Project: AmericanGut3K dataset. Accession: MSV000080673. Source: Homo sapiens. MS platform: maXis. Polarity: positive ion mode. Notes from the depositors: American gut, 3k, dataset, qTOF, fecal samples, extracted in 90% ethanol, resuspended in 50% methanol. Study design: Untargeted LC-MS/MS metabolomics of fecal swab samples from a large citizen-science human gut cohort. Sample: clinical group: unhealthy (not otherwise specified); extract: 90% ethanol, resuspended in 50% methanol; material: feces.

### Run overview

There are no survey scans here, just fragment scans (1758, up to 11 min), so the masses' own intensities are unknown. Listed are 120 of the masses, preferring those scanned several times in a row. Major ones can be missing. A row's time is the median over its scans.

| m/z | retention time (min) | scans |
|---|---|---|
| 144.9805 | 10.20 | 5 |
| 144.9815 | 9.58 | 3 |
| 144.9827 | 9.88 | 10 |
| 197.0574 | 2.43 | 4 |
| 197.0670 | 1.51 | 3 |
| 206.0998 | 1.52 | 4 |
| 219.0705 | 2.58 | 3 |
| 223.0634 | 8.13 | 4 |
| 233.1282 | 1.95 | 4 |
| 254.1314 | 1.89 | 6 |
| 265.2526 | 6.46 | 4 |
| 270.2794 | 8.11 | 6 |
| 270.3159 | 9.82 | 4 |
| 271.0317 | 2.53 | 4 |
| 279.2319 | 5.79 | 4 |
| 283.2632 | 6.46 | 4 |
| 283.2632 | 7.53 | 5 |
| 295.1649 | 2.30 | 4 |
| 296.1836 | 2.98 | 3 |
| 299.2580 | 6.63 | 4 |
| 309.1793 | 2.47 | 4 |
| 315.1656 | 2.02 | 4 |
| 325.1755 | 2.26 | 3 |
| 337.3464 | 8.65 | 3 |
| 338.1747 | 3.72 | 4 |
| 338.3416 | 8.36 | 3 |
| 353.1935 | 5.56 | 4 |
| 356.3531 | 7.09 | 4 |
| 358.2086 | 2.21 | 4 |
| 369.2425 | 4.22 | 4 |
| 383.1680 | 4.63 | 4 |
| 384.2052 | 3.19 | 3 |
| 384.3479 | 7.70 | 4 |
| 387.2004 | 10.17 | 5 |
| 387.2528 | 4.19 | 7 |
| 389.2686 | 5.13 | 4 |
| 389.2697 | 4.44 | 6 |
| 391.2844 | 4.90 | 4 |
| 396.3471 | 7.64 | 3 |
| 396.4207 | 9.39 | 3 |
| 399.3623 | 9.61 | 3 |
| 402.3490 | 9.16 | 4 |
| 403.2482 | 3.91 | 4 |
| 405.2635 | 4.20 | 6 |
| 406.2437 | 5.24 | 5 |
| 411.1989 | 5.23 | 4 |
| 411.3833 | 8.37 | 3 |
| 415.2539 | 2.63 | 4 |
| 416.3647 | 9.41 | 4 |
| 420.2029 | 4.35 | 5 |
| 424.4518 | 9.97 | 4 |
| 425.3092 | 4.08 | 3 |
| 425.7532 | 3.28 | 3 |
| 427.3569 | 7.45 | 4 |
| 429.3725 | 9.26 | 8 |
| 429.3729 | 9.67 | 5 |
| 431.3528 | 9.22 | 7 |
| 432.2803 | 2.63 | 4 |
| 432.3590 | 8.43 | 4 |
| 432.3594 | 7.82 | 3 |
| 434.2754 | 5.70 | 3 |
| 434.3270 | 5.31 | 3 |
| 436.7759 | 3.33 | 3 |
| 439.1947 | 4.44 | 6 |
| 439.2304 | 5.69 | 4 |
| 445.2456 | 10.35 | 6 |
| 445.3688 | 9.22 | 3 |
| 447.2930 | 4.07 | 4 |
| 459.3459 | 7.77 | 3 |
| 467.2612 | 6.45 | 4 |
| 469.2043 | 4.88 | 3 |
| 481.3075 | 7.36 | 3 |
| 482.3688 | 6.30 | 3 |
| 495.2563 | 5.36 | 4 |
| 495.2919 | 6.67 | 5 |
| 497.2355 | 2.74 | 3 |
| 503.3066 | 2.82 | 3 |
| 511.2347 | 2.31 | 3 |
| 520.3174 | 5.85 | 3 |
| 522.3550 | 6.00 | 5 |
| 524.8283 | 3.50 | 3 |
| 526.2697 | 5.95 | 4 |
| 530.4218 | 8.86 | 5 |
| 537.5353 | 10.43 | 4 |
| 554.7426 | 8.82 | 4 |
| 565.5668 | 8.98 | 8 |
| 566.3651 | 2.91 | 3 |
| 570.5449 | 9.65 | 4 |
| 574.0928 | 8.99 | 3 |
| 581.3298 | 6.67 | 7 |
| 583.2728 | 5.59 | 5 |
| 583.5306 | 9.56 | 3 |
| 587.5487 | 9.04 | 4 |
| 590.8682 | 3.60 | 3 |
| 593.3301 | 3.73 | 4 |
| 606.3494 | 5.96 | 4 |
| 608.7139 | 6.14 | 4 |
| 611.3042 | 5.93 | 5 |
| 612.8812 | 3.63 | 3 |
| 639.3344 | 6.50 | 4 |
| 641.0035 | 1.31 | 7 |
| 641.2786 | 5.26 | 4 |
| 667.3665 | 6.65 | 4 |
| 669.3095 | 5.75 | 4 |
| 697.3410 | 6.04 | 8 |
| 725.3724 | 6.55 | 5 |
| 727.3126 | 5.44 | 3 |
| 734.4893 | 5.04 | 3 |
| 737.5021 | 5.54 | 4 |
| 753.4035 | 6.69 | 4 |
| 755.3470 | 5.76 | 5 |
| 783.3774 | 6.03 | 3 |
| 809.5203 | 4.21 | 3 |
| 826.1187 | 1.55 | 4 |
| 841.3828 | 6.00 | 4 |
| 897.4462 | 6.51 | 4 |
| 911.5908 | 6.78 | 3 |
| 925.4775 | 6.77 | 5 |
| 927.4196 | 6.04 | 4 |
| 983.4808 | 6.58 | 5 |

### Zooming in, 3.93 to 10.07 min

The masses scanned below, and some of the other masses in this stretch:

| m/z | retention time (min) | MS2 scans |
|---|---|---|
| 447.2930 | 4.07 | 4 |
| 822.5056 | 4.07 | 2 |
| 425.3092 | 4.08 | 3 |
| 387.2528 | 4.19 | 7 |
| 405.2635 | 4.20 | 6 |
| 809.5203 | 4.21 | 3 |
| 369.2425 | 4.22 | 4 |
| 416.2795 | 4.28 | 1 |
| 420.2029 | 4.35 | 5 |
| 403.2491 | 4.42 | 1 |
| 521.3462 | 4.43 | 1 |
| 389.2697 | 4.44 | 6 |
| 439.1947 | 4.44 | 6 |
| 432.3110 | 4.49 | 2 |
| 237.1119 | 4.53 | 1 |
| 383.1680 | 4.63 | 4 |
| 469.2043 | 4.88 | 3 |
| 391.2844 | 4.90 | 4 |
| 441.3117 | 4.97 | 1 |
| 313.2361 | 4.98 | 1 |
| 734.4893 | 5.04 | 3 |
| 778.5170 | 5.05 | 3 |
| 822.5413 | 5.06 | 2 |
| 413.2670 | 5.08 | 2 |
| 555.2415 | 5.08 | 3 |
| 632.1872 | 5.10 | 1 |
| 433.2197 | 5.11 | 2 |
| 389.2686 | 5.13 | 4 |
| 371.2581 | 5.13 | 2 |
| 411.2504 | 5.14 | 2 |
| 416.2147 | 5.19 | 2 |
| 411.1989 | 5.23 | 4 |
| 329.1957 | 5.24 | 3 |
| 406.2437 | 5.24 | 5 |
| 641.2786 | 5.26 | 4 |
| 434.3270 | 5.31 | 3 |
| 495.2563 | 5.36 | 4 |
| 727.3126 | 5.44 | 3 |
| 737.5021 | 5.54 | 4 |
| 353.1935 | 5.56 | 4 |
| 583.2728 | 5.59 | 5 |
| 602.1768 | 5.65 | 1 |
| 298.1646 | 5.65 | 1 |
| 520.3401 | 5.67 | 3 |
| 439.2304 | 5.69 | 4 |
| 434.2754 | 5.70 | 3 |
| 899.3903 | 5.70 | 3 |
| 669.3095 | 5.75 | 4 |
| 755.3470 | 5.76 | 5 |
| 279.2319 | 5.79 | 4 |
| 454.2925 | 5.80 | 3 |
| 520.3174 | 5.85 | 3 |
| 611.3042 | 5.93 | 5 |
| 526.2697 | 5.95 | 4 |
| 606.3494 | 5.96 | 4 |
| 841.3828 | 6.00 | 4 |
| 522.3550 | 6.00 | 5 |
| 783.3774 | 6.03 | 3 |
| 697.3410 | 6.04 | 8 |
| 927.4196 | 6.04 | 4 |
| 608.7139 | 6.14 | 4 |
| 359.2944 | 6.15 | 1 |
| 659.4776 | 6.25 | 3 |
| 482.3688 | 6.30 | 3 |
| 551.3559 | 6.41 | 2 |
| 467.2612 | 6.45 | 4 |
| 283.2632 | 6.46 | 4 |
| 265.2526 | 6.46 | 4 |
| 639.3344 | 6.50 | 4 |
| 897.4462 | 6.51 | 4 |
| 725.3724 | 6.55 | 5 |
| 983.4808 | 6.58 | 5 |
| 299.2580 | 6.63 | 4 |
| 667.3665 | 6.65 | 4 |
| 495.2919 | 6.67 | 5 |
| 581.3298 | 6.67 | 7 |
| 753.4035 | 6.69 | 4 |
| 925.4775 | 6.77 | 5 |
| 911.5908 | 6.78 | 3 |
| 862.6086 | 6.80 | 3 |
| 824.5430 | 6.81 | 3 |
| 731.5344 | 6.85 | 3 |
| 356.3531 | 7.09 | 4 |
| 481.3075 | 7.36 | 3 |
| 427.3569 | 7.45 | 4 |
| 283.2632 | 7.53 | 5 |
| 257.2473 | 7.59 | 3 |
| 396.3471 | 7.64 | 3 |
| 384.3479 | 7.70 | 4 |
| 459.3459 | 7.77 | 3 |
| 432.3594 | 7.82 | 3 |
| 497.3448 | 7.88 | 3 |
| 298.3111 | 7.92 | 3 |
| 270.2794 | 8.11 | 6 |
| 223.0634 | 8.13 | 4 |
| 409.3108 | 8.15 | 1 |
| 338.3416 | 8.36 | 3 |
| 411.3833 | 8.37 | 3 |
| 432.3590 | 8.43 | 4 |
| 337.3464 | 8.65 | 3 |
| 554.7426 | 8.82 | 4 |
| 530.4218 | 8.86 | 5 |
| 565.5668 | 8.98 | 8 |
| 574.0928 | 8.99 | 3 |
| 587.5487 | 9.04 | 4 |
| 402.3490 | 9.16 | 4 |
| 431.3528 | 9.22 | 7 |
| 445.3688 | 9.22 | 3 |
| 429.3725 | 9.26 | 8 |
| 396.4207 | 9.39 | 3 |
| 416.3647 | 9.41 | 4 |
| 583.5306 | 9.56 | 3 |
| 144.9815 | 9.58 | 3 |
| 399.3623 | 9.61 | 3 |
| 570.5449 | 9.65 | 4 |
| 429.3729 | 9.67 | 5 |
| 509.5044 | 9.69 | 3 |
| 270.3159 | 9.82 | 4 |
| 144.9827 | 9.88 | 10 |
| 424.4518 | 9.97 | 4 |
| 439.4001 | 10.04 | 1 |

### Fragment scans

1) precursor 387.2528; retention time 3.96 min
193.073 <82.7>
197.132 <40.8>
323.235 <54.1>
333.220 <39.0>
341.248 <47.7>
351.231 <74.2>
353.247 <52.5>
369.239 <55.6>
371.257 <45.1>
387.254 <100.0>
Composition C24H35O4+; not identified further. Estimated probability 0.99. Likely class: Steroids and steroid derivatives.
Chance of each structure: 22% 3,12-Dioxo-5beta-chol-14-en-24-oic Acid, CC(CCC(=O)O)C1CC=C2C3CCC4CC(=O)CCC4(C)C3CC(=O)C21C as [M+H]+; 11% 3a-7,12-diketo-cholanic-acid, CC(CCC(=O)O)C1CCC2C3C(=O)CC4CC(O)CCC4(C)C3CC(=O)C12C as [M+H-H2O]+; 4% 3alpha,11-Dihydroxy-12-oxo-5beta-chol-9(11)-en-24-oic Acid, CC(CCC(=O)O)C1CCC2C3CCC4CC(O)CCC4(C)C3=C(O)C(=O)C12C as [M+H-H2O]+; 63% none of these
Peaks: 387.254 C24H35O4+ precursor; 351.231 C24H31O2+ loss of 2 H2O; 341.248 C23H33O2+ loss of CH2O2; 333.220 C24H29O+ loss of 3 H2O; 323.235 C23H31O+ loss of CH2O2 + H2O; 197.132 C15H17+

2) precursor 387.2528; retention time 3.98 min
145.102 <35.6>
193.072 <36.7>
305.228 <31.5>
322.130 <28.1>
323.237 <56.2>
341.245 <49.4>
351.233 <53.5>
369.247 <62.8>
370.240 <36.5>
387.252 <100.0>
Composition C24H35O4+; not identified further.

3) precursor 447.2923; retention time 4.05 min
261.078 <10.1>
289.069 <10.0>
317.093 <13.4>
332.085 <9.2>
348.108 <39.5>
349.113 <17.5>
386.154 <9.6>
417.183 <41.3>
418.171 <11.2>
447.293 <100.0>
Best ion formula, uncertain: C21H44NaO8+. Another ion of the same compound would help confirm this. Some main peaks are unassigned, so the spectrum may be mixed.

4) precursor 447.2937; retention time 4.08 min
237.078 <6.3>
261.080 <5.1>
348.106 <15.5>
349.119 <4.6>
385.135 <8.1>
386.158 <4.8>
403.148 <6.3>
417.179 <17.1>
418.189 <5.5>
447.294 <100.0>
Best ion formula, uncertain: C21H44NaO8+. Another ion of the same compound would help confirm this.

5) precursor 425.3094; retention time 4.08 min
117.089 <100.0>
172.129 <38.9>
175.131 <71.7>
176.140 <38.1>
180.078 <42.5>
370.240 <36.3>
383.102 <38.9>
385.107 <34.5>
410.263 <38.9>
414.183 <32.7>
Best ion formula, uncertain: C21H45O8+.

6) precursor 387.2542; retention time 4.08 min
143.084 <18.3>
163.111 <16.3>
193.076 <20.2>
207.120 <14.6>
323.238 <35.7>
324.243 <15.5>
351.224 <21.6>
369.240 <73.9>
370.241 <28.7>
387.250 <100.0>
Likely formula C24H34O4 ([M+H]+, ion C24H35O4+).

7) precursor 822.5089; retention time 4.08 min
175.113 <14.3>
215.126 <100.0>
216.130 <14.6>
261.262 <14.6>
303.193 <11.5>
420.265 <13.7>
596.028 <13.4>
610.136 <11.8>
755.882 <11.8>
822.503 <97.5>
Best ion formula, uncertain: C37H76NO18+. This scan alone may not settle the call.

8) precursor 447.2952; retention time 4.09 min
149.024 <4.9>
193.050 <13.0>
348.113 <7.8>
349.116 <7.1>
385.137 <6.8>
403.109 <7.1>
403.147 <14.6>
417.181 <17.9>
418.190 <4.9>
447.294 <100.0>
No confident formula. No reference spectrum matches.

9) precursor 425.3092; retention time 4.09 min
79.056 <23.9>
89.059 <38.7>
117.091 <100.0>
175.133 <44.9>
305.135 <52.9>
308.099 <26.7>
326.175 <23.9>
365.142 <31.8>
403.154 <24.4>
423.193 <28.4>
Low-mass fragments fit 89.059 C4H9O2+. No confident formula. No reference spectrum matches.

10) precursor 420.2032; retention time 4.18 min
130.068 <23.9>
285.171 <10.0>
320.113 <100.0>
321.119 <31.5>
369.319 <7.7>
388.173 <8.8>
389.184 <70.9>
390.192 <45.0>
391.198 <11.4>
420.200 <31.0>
Best ion formula, uncertain: C23H26N5O3+. Estimated probability 0.65.
Chance of each structure for C23H25N5O3 [M+H]+: 33% Roquefortine I, C=CC(C)(C)C12CC3(OC)C(=O)NC(=Cc4cnc[nH]4)C(=O)N3C1Nc1ccccc12; 26% roquefortine F, C=CC(C)(C)C12CC3C(O)=NC(=Cc4c[nH]cn4)C(=O)N3C1N(OC)c1ccccc12; 41% none of these
Peaks: 420.200 C23H26N5O3+ precursor; 391.198 C22H25N5O2+•; 390.192 C22H24N5O2+ loss of CH2O; 389.184 C22H23N5O2+•; 320.113 C17H14N5O2+; 285.171 C16H21N4O+

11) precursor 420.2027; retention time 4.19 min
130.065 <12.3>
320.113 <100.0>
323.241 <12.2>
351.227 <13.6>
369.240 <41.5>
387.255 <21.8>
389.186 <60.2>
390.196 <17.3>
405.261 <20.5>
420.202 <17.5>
Likely formula C23H25N5O3 ([M+H]+, ion C23H26N5O3+). This scan alone may not settle the call. Estimated probability 0.89.
Chance of each structure for C23H25N5O3 [M+H]+: 17% roquefortine F, C=CC(C)(C)C12CC3C(O)=NC(=Cc4c[nH]cn4)C(=O)N3C1N(OC)c1ccccc12; 13% Roquefortine I, C=CC(C)(C)C12CC3(OC)C(=O)NC(=Cc4cnc[nH]4)C(=O)N3C1Nc1ccccc12; 70% none of these
Peaks: 420.202 C23H26N5O3+ precursor; 389.186 C22H23N5O2+•; 320.113 C17H14N5O2+; 130.065 C9H8N+

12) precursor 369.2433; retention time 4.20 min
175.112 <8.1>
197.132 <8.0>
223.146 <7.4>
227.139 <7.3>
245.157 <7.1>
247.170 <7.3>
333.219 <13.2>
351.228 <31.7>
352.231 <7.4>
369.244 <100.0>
Appears at about the same time as scan 6, and together they fit one molecule, C24H34O4, as [M+H]+ there and [M+H-H2O]+ here. So this ion is probably C24H33O3+.

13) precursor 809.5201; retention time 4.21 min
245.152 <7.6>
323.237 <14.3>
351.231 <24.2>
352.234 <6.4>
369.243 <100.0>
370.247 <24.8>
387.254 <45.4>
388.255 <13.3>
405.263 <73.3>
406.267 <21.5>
Composition C48H73O10+; not identified further. Estimated probability 1.00.
Peaks: 405.263 C24H37O5+; 387.254 C24H35O4+; 369.243 C24H33O3+; 351.231 C24H31O2+; 323.237 C23H31O+; 245.152 C16H21O2+

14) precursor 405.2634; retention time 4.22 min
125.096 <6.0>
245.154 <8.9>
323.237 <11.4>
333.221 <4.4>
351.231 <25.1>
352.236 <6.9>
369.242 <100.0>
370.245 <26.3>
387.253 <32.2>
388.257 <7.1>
Level 3: C24H36O5 | [M+H]+ | 3a-7,12-diketo-cholanic-acid or isomer | CC(CCC(=O)O)C1CCC2C3C(=O)CC4CC(O)CCC4(C)C3CC(=O)C12C Ambiguous: CC(CCC(=O)O)C1CCC2C3C(=O)C(=O)C4CC(O)CCC4(C)C3CCC12C fits too.
Peaks: 387.253 C24H35O4+ loss of H2O; 369.242 C24H33O3+ loss of 2 H2O; 351.231 C24H31O2+ loss of 3 H2O; 333.221 C24H29O+; 323.237 C23H31O+

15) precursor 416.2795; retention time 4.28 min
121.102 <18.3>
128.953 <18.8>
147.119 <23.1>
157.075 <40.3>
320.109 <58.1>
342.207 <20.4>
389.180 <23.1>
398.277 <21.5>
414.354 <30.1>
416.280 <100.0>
Low-mass fragments fit 157.075 C10H9N2+, 121.102 C9H13+. No confident formula. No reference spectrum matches.

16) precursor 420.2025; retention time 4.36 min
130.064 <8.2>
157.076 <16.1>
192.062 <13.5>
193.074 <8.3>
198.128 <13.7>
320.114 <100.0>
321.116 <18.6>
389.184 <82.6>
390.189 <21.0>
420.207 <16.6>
Likely formula C23H25N5O3 ([M+H]+, ion C23H26N5O3+). Estimated probability 0.95.
Chance of each structure for C23H25N5O3 [M+H]+: 21% roquefortine F, C=CC(C)(C)C12CC3C(O)=NC(=Cc4c[nH]cn4)C(=O)N3C1N(OC)c1ccccc12; 17% Roquefortine I, C=CC(C)(C)C12CC3(OC)C(=O)NC(=Cc4cnc[nH]4)C(=O)N3C1Nc1ccccc12; 62% none of these
Peaks: 420.207 C23H26N5O3+ precursor; 389.184 C22H23N5O2+•; 320.114 C17H14N5O2+; 198.128 C14H16N+; 157.076 C10H9N2+; 130.064 C9H8N+

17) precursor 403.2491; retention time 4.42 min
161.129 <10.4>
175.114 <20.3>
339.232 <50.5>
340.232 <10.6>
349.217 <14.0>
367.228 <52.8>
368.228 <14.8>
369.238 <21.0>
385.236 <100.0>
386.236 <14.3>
Composition C24H35O5+; not identified further. Estimated probability 0.99.
Peaks: 385.236 C24H33O4+ loss of H2O; 367.228 C24H31O3+ loss of 2 H2O; 349.217 C24H29O2+ loss of 3 H2O; 339.232 C23H31O2+ loss of CH2O2 + H2O

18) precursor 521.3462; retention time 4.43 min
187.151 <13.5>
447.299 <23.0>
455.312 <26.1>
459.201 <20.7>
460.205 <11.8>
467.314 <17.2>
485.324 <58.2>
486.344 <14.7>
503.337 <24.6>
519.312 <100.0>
Best ion formula, uncertain: C30H49O7+. Some main peaks are unassigned, so the spectrum may be mixed.

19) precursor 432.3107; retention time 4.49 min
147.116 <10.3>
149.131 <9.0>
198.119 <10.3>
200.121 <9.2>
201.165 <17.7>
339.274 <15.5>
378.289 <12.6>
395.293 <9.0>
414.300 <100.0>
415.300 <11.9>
Composition C26H42NO4+; not identified further. Estimated probability 1.00.
Peaks: 414.300 C26H40NO3+ loss of H2O; 147.116 C11H15+

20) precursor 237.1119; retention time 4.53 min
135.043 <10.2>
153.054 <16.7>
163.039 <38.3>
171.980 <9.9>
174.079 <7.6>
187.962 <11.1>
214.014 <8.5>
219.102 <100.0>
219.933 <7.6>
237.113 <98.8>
Composition C13H17O4+; not identified further. Estimated probability 0.99.
Peaks: 237.113 C13H17O4+ precursor; 219.102 C13H15O3+ loss of H2O; 163.039 C9H7O3+ loss of C4H10O; 153.054 C8H9O3+ loss of C5H8O; 135.043 C8H7O2+

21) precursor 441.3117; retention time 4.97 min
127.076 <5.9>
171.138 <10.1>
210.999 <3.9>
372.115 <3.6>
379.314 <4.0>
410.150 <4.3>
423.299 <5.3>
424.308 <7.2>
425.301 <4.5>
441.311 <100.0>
Best ion formula, uncertain: C27H41N2O3+. This scan alone may not settle the call.

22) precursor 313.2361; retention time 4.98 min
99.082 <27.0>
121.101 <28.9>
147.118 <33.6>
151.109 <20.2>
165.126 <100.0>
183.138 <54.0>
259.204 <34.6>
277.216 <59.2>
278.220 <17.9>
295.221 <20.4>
Composition C18H33O4+; not identified further. Estimated probability 0.99.
Peaks: 277.216 C18H29O2+ loss of 2 H2O; 259.204 C18H27O+ loss of 3 H2O; 183.138 C11H19O2+; 165.126 C11H17O+; 147.118 C11H15+; 121.101 C9H13+

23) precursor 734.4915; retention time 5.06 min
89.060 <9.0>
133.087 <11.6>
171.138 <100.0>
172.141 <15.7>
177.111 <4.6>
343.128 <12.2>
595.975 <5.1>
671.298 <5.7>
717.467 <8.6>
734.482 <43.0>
Tentatively CCCCCCCC(=O)OCCOCCOCCOCCOCCOCCOCCOCCOCCOCCOCCOCCOCCO (C34H68O15, [M+NH4]+). This scan alone may not settle the call. Estimated probability 0.69.
Chance of each structure for C34H68O15 [M+NH4]+: 69% CCCCCCCC(=O)OCCOCCOCCOCCOCCOCCOCCOCCOCCOCCOCCOCCOCCO; 3% CCCCC(CC)C(=O)OCCOCCOCCOCCOCCOCCOCCOCCOCCOCCOCCOCCOCCO; 28% none of these
Peaks: 734.482 C34H72NO15+ precursor; 171.138 C10H19O2+; 89.060 C4H9O2+

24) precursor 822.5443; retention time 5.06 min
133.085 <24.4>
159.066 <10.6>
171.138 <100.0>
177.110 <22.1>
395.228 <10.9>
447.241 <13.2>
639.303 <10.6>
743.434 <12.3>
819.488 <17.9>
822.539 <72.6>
Tentatively CCCCCCCC(=O)OCCOCCOCCOCCOCCOCCOCCOCCOCCOCCOCCOCCOCCOCCOCCO (C38H76O17, [M+NH4]+). This scan alone may not settle the call. Estimated probability 0.66.
Chance of each structure for C38H76O17 [M+NH4]+: 66% CCCCCCCC(=O)OCCOCCOCCOCCOCCOCCOCCOCCOCCOCCOCCOCCOCCOCCOCCO; 3% CCCCC(CC)C(=O)OCCOCCOCCOCCOCCOCCOCCOCCOCCOCCOCCOCCOCCOCCOCCO; 31% none of these
Peaks: 822.539 C38H80NO17+ precursor; 447.241 C18H39O12+; 395.228 C18H35O9+; 171.138 C10H19O2+; 159.066 C7H11O4+

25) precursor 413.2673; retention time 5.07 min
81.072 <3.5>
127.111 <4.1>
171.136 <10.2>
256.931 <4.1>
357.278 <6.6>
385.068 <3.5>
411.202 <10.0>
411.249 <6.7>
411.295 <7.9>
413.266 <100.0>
Best ion formula, uncertain: C24H38NaO4+. This scan alone may not settle the call.

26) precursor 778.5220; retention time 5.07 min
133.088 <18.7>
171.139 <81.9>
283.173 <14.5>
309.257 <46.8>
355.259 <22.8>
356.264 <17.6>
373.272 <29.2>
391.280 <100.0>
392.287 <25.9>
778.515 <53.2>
Low-mass fragments fit 171.139 C10H19O2+. No confident formula. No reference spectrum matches.

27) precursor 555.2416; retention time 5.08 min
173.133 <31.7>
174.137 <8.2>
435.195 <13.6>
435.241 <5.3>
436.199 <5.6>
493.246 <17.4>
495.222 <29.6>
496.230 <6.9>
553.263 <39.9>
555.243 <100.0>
Best ion formula, uncertain: C25H40NaO12+. Another ion of the same compound would help confirm this.

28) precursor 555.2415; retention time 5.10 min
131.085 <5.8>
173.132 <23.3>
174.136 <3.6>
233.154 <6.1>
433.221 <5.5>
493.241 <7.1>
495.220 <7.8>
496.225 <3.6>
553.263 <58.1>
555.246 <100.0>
Precursor loses C2H4O2 to 495.220. Low-mass fragments fit 173.132 C13H17+, 131.085 C10H11+. No confident formula. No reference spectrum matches.

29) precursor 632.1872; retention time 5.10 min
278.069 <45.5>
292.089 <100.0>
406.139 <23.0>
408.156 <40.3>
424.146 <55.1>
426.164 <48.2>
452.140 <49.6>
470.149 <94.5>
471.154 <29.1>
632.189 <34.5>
Candidate ion formulas, none certain: C32H30N3O11+, score 0.14. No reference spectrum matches.

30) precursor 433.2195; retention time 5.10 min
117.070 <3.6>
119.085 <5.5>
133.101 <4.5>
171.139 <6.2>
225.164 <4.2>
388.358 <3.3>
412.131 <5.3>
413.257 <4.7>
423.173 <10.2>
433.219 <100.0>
Low-mass fragments fit 133.101 C10H13+, 119.085 C9H11+, 117.070 C9H9+. No confident formula. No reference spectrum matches.

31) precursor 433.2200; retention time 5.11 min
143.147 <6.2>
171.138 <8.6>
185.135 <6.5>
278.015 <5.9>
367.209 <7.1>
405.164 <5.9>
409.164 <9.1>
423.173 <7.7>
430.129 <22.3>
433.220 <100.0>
Best ion formula, uncertain: C22H34NaO7+.

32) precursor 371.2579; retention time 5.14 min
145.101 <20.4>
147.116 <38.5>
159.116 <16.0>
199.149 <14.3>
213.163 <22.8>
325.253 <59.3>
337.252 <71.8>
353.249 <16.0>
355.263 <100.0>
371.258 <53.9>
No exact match. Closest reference: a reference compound, CC(CCC(=O)O)C1CCC2C3CC(=O)C4CC(O)CCC4(C)C3CCC12C ([M+H-H2O]+ 373.2737), shifted by -2.0157 (-H2). That gives C24H35O3+. The link is tentative.
Peaks: 371.258 C24H35O3+ precursor; 353.249 C24H33O2+ loss of H2O; 213.163 C16H21+; 199.149 C15H19+; 159.116 C12H15+; 147.116 C11H15+; 145.101 C11H13+

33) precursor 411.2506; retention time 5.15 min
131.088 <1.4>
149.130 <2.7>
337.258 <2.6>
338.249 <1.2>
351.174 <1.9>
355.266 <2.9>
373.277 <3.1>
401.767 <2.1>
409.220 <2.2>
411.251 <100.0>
Best ion formula, uncertain: C24H36NaO4+. This scan alone may not settle the call.

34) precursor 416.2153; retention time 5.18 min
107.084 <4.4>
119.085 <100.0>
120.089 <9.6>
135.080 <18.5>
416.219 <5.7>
Low-mass fragments fit 135.080 C9H11O+, 119.085 C9H11+. No confident formula. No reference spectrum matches.

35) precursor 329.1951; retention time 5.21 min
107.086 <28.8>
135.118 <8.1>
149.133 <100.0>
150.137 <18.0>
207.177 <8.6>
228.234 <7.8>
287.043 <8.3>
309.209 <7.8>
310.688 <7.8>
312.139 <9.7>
Likely formula C17H28O6 ([M+H]+, ion C17H29O6+). This scan alone may not settle the call. Estimated probability 0.73.
Peaks: 149.133 C11H17+; 107.086 C8H11+

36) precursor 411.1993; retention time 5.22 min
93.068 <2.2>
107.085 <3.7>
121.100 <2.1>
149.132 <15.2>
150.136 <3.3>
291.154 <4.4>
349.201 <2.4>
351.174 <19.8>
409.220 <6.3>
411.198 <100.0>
Best ion formula, uncertain: C19H32NaO8+. This scan alone may not settle the call.

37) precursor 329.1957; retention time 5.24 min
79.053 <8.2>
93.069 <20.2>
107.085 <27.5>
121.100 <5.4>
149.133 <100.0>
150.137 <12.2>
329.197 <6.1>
Likely formula C17H28O6 ([M+H]+, ion C17H29O6+). Estimated probability 0.88.
Peaks: 329.197 C17H29O6+ precursor; 149.133 C11H17+; 107.085 C8H11+; 93.069 C7H9+

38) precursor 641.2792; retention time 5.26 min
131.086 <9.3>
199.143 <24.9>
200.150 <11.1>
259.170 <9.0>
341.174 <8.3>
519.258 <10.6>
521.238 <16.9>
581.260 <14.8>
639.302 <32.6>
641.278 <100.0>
Precursor loses C2H4O2 to 581.260. Low-mass fragments fit 131.086 C10H11+. No confident formula. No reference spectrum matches.

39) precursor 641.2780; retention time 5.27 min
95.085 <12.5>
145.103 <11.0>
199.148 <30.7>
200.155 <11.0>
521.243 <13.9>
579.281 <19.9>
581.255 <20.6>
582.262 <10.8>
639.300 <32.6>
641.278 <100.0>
Precursor loses C2H4O2 to 581.255. Low-mass fragments fit 95.085 C7H11+. No confident formula. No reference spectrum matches.

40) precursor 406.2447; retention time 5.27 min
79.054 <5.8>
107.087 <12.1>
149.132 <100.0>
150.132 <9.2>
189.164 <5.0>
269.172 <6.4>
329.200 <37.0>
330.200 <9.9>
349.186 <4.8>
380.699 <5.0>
Best ion formula, uncertain: C19H36NO8+. This scan alone may not settle the call. Estimated probability 0.88.
Peaks: 349.186 C16H29O8+ loss of C3H7N; 269.172 C15H25O4+; 189.164 C14H21+; 149.132 C11H17+; 79.054 C6H7+

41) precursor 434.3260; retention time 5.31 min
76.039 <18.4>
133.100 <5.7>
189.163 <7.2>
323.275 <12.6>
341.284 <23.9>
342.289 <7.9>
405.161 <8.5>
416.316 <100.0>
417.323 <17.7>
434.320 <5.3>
Tentative: Glycolithocholic acid (C26H43NO4, [M+H]+), CC(CCC(=O)NCC(=O)O)C1CCC2C3CCC4CC(O)CCC4(C)C3CCC12C, or a close isomer.
Peaks: 416.316 C26H42NO3+ loss of H2O; 341.284 C24H37O+ loss of C2H7NO3; 189.163 C14H21+; 76.039 C2H6NO2+

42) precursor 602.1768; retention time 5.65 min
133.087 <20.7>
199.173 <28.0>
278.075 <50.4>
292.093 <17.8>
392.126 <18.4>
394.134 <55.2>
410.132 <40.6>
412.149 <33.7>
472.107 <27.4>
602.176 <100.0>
Low-mass fragments fit 133.087 C6H13O3+. Candidate ion formulas, none certain: C31H28N3O10+, score 0.12. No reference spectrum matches.

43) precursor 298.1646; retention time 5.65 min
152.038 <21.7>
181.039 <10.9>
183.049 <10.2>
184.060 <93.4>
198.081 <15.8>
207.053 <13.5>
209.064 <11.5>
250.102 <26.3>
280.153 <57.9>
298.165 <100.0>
Likely formula C15H23NO5 ([M+H]+, ion C15H24NO5+). Estimated probability 0.81.
Chance of each structure for C15H23NO5 [M+H]+: 21% CCC(C)CC(C)C(=O)c1c(O)c(OC)c(OC)[nH]c1=O; 79% none of these
Peaks: 280.153 C15H22NO4+ loss of H2O; 184.060 C8H10NO4+

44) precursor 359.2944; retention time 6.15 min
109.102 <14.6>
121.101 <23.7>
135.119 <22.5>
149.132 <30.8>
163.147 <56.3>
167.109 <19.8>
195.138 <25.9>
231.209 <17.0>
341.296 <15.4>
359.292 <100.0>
Composition C24H39O2+; not identified further. Estimated probability 0.97.
Peaks: 359.292 C24H39O2+ precursor; 195.138 C12H19O2+; 163.147 C12H19+; 149.132 C11H17+; 121.101 C9H13+; 109.102 C8H13+

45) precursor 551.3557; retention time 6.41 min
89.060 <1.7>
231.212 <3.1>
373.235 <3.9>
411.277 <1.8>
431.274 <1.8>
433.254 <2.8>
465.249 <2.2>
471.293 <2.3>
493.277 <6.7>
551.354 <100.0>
Composition C29H52NaO8+; not identified further. Another ion of the same compound would help confirm this. Estimated probability 0.91.
Peaks: 551.354 C29H52NaO8+ precursor; 493.277 C25H42NaO8+ loss of C4H10; 433.254 C23H38NaO6+; 431.274 C24H40NaO5+; 373.235 C21H34NaO4+

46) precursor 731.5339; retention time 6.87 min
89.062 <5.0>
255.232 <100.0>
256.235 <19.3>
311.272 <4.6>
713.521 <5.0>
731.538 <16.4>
Level 4: C39H67FN8O4 | [M+H]+.
Peaks: 731.538 C39H68FN8O4+ precursor; 713.521 C39H66FN8O3+ loss of H2O; 255.232 C16H31O2+

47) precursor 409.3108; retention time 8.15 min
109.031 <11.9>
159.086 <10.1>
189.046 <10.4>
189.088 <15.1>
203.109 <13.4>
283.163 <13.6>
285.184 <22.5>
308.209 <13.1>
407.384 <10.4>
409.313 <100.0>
No confident formula. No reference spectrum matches.

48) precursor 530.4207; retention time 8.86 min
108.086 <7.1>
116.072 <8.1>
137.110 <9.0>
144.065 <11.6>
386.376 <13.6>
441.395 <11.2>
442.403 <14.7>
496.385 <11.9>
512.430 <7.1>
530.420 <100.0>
Best ion formula, uncertain: C33H56NO4+.

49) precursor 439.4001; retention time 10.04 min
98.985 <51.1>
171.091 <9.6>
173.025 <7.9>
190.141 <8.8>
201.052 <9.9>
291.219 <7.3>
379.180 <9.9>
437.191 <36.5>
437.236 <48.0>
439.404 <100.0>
Low-mass fragments fit 171.091 C11H11N2+. No confident formula. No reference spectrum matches.

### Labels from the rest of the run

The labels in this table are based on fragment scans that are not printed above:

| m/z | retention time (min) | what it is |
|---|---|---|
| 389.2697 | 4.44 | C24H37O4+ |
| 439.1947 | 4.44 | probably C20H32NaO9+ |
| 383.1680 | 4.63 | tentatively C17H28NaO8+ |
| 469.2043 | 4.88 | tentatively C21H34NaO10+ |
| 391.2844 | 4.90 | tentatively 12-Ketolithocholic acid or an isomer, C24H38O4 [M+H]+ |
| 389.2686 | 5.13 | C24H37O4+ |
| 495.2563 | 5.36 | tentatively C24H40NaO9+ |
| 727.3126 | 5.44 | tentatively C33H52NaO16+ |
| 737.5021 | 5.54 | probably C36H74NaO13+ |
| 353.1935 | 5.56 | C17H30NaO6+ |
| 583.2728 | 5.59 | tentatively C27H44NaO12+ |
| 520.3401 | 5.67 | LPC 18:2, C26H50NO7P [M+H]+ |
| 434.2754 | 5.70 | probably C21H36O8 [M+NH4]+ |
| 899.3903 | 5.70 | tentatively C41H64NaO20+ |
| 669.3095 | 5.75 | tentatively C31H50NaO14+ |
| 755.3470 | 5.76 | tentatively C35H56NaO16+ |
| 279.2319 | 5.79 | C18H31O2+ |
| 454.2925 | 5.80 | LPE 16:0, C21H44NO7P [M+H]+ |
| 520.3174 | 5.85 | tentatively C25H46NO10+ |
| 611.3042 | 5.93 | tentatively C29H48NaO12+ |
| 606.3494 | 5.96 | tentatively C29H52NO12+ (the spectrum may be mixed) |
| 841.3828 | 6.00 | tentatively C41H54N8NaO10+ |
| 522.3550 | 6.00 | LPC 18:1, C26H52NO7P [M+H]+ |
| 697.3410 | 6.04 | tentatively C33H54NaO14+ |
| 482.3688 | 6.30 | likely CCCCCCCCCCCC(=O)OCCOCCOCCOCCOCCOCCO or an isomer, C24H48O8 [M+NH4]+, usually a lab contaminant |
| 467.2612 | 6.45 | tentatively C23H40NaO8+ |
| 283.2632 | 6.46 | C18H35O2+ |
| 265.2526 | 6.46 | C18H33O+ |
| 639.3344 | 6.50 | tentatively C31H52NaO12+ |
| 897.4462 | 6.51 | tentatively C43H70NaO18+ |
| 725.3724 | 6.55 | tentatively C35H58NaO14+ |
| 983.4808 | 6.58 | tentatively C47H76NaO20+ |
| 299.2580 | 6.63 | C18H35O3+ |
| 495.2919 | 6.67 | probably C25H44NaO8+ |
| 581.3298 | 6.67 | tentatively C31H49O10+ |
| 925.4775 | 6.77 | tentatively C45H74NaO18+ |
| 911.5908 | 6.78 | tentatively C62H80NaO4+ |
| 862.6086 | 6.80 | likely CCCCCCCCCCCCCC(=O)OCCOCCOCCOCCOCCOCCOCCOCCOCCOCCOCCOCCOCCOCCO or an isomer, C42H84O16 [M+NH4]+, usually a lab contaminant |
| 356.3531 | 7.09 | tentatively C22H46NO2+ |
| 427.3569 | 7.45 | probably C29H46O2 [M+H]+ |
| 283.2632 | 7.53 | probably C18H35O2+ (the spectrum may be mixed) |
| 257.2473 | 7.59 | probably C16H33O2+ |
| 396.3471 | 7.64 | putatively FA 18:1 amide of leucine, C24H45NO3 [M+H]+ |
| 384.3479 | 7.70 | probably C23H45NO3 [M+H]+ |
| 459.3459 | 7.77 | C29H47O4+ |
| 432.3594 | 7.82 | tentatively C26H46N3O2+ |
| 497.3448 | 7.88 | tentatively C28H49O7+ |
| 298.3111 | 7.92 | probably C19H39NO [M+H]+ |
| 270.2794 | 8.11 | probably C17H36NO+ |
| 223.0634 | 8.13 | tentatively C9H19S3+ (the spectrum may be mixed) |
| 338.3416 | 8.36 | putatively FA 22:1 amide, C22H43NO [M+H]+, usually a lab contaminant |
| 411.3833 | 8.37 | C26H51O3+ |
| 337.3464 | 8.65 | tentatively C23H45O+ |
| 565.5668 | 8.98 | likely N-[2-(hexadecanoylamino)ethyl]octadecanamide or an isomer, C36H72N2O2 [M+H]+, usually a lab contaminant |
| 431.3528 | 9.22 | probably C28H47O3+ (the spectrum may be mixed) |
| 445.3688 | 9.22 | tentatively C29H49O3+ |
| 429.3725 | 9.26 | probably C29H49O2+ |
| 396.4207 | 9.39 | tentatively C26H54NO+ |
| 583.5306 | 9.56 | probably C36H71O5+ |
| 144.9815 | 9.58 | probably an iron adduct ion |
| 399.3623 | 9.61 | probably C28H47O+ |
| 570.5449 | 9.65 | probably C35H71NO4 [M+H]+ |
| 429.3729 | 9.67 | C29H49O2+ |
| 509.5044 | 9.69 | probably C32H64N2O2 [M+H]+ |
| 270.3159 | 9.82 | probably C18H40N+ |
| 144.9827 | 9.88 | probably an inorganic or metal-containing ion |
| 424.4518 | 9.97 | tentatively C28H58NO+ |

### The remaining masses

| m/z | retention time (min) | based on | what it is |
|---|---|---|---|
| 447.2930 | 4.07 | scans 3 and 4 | tentatively C21H44NaO8+ (the spectrum may be mixed) |
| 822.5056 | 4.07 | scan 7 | tentatively C37H76NO18+ |
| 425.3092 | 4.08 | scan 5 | tentatively C21H45O8+ |
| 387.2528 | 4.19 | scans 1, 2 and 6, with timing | probably [M+H-H2O]+ of the molecule that gives 405.2635 (tentatively 3a-7,12-diketo-cholanic-acid or an isomer) |
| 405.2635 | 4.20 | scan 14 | tentatively 3a-7,12-diketo-cholanic-acid or an isomer, C24H36O5 [M+H]+ |
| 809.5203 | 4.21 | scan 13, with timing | probably [2M+H]+ of the molecule that gives 405.2635 (tentatively 3a-7,12-diketo-cholanic-acid or an isomer) |
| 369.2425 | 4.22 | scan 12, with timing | probably [M+H-2H2O]+ of the molecule that gives 405.2635 (tentatively 3a-7,12-diketo-cholanic-acid or an isomer) |
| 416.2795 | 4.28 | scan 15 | unknown |
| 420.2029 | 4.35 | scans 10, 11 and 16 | probably C23H25N5O3 [M+H]+ |
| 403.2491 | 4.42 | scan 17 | C24H35O5+ |
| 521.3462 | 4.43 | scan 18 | tentatively C30H49O7+ (the spectrum may be mixed) |
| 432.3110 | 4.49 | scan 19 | C26H42NO4+ |
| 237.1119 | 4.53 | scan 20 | C13H17O4+ |
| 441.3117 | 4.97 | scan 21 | tentatively C27H41N2O3+ |
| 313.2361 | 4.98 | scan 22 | C18H33O4+ |
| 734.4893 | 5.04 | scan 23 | tentatively CCCCCCCC(=O)OCCOCCOCCOCCOCCOCCOCCOCCOCCOCCOCCOCCOCCO, C34H68O15 [M+NH4]+, usually a lab contaminant |
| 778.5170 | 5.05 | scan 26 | unknown |
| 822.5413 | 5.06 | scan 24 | tentatively CCCCCCCC(=O)OCCOCCOCCOCCOCCOCCOCCOCCOCCOCCOCCOCCOCCOCCOCCO, C38H76O17 [M+NH4]+, usually a lab contaminant |
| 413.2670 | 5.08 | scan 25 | tentatively C24H38NaO4+ |
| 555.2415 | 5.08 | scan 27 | tentatively C25H40NaO12+ |
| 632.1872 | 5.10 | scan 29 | unknown |
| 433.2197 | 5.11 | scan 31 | tentatively C22H34NaO7+ |
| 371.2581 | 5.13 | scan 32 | C24H35O3+ |
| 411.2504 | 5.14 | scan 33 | tentatively C24H36NaO4+ |
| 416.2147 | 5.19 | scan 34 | unknown |
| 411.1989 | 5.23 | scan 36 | tentatively C19H32NaO8+ |
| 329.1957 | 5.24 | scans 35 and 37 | probably C17H28O6 [M+H]+ |
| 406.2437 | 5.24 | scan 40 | tentatively C19H36NO8+ |
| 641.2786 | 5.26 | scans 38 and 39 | unknown |
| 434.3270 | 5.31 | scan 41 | tentatively Glycolithocholic acid or an isomer, C26H43NO4 [M+H]+ |
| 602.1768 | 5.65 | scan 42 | unknown |
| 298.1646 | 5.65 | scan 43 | probably C15H23NO5 [M+H]+ |
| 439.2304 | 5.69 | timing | probably [M+Na]+ of the molecule that gives 434.2754 (C21H36O8) |
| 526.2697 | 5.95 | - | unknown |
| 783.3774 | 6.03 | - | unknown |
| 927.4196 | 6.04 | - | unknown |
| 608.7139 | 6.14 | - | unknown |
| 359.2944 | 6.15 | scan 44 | C24H39O2+ |
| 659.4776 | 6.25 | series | probably a PEG-type polymer or detergent, one of a series with steps of C2H4O |
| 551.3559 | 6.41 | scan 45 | probably C29H52NaO8+ |
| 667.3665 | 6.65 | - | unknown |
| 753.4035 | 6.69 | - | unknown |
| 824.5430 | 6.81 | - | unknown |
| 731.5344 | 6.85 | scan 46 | probably C39H67FN8O4 [M+H]+ |
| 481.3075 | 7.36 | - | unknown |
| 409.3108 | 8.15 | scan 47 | unknown |
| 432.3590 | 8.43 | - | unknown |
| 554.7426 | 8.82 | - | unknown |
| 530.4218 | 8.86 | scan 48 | tentatively C33H56NO4+ |
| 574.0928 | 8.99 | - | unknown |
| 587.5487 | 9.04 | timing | probably [M+Na]+ of the molecule that gives 565.5668 (likely N-[2-(hexadecanoylamino)ethyl]octadecanamide or an isomer), usually a lab contaminant |
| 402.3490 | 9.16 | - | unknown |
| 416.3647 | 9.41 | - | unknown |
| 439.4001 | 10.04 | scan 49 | unknown |

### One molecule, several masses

- At 4.20 min, 4 masses probably come from one molecule, tentatively 3a-7,12-diketo-cholanic-acid or an isomer (C24H36O5): 405.2635 [M+H]+, 387.2528 [M+H-H2O]+, 369.2425 [M+H-2H2O]+ and 809.5203 [2M+H]+.
- At 5.70 min, 2 masses probably come from one molecule, C21H36O8: 434.2754 [M+NH4]+ and 439.2304 [M+Na]+.
- At 8.98 min, 2 masses probably come from one molecule, likely N-[2-(hexadecanoylamino)ethyl]octadecanamide or an isomer (C36H72N2O2), usually a lab contaminant: 565.5668 [M+H]+ and 587.5487 [M+Na]+.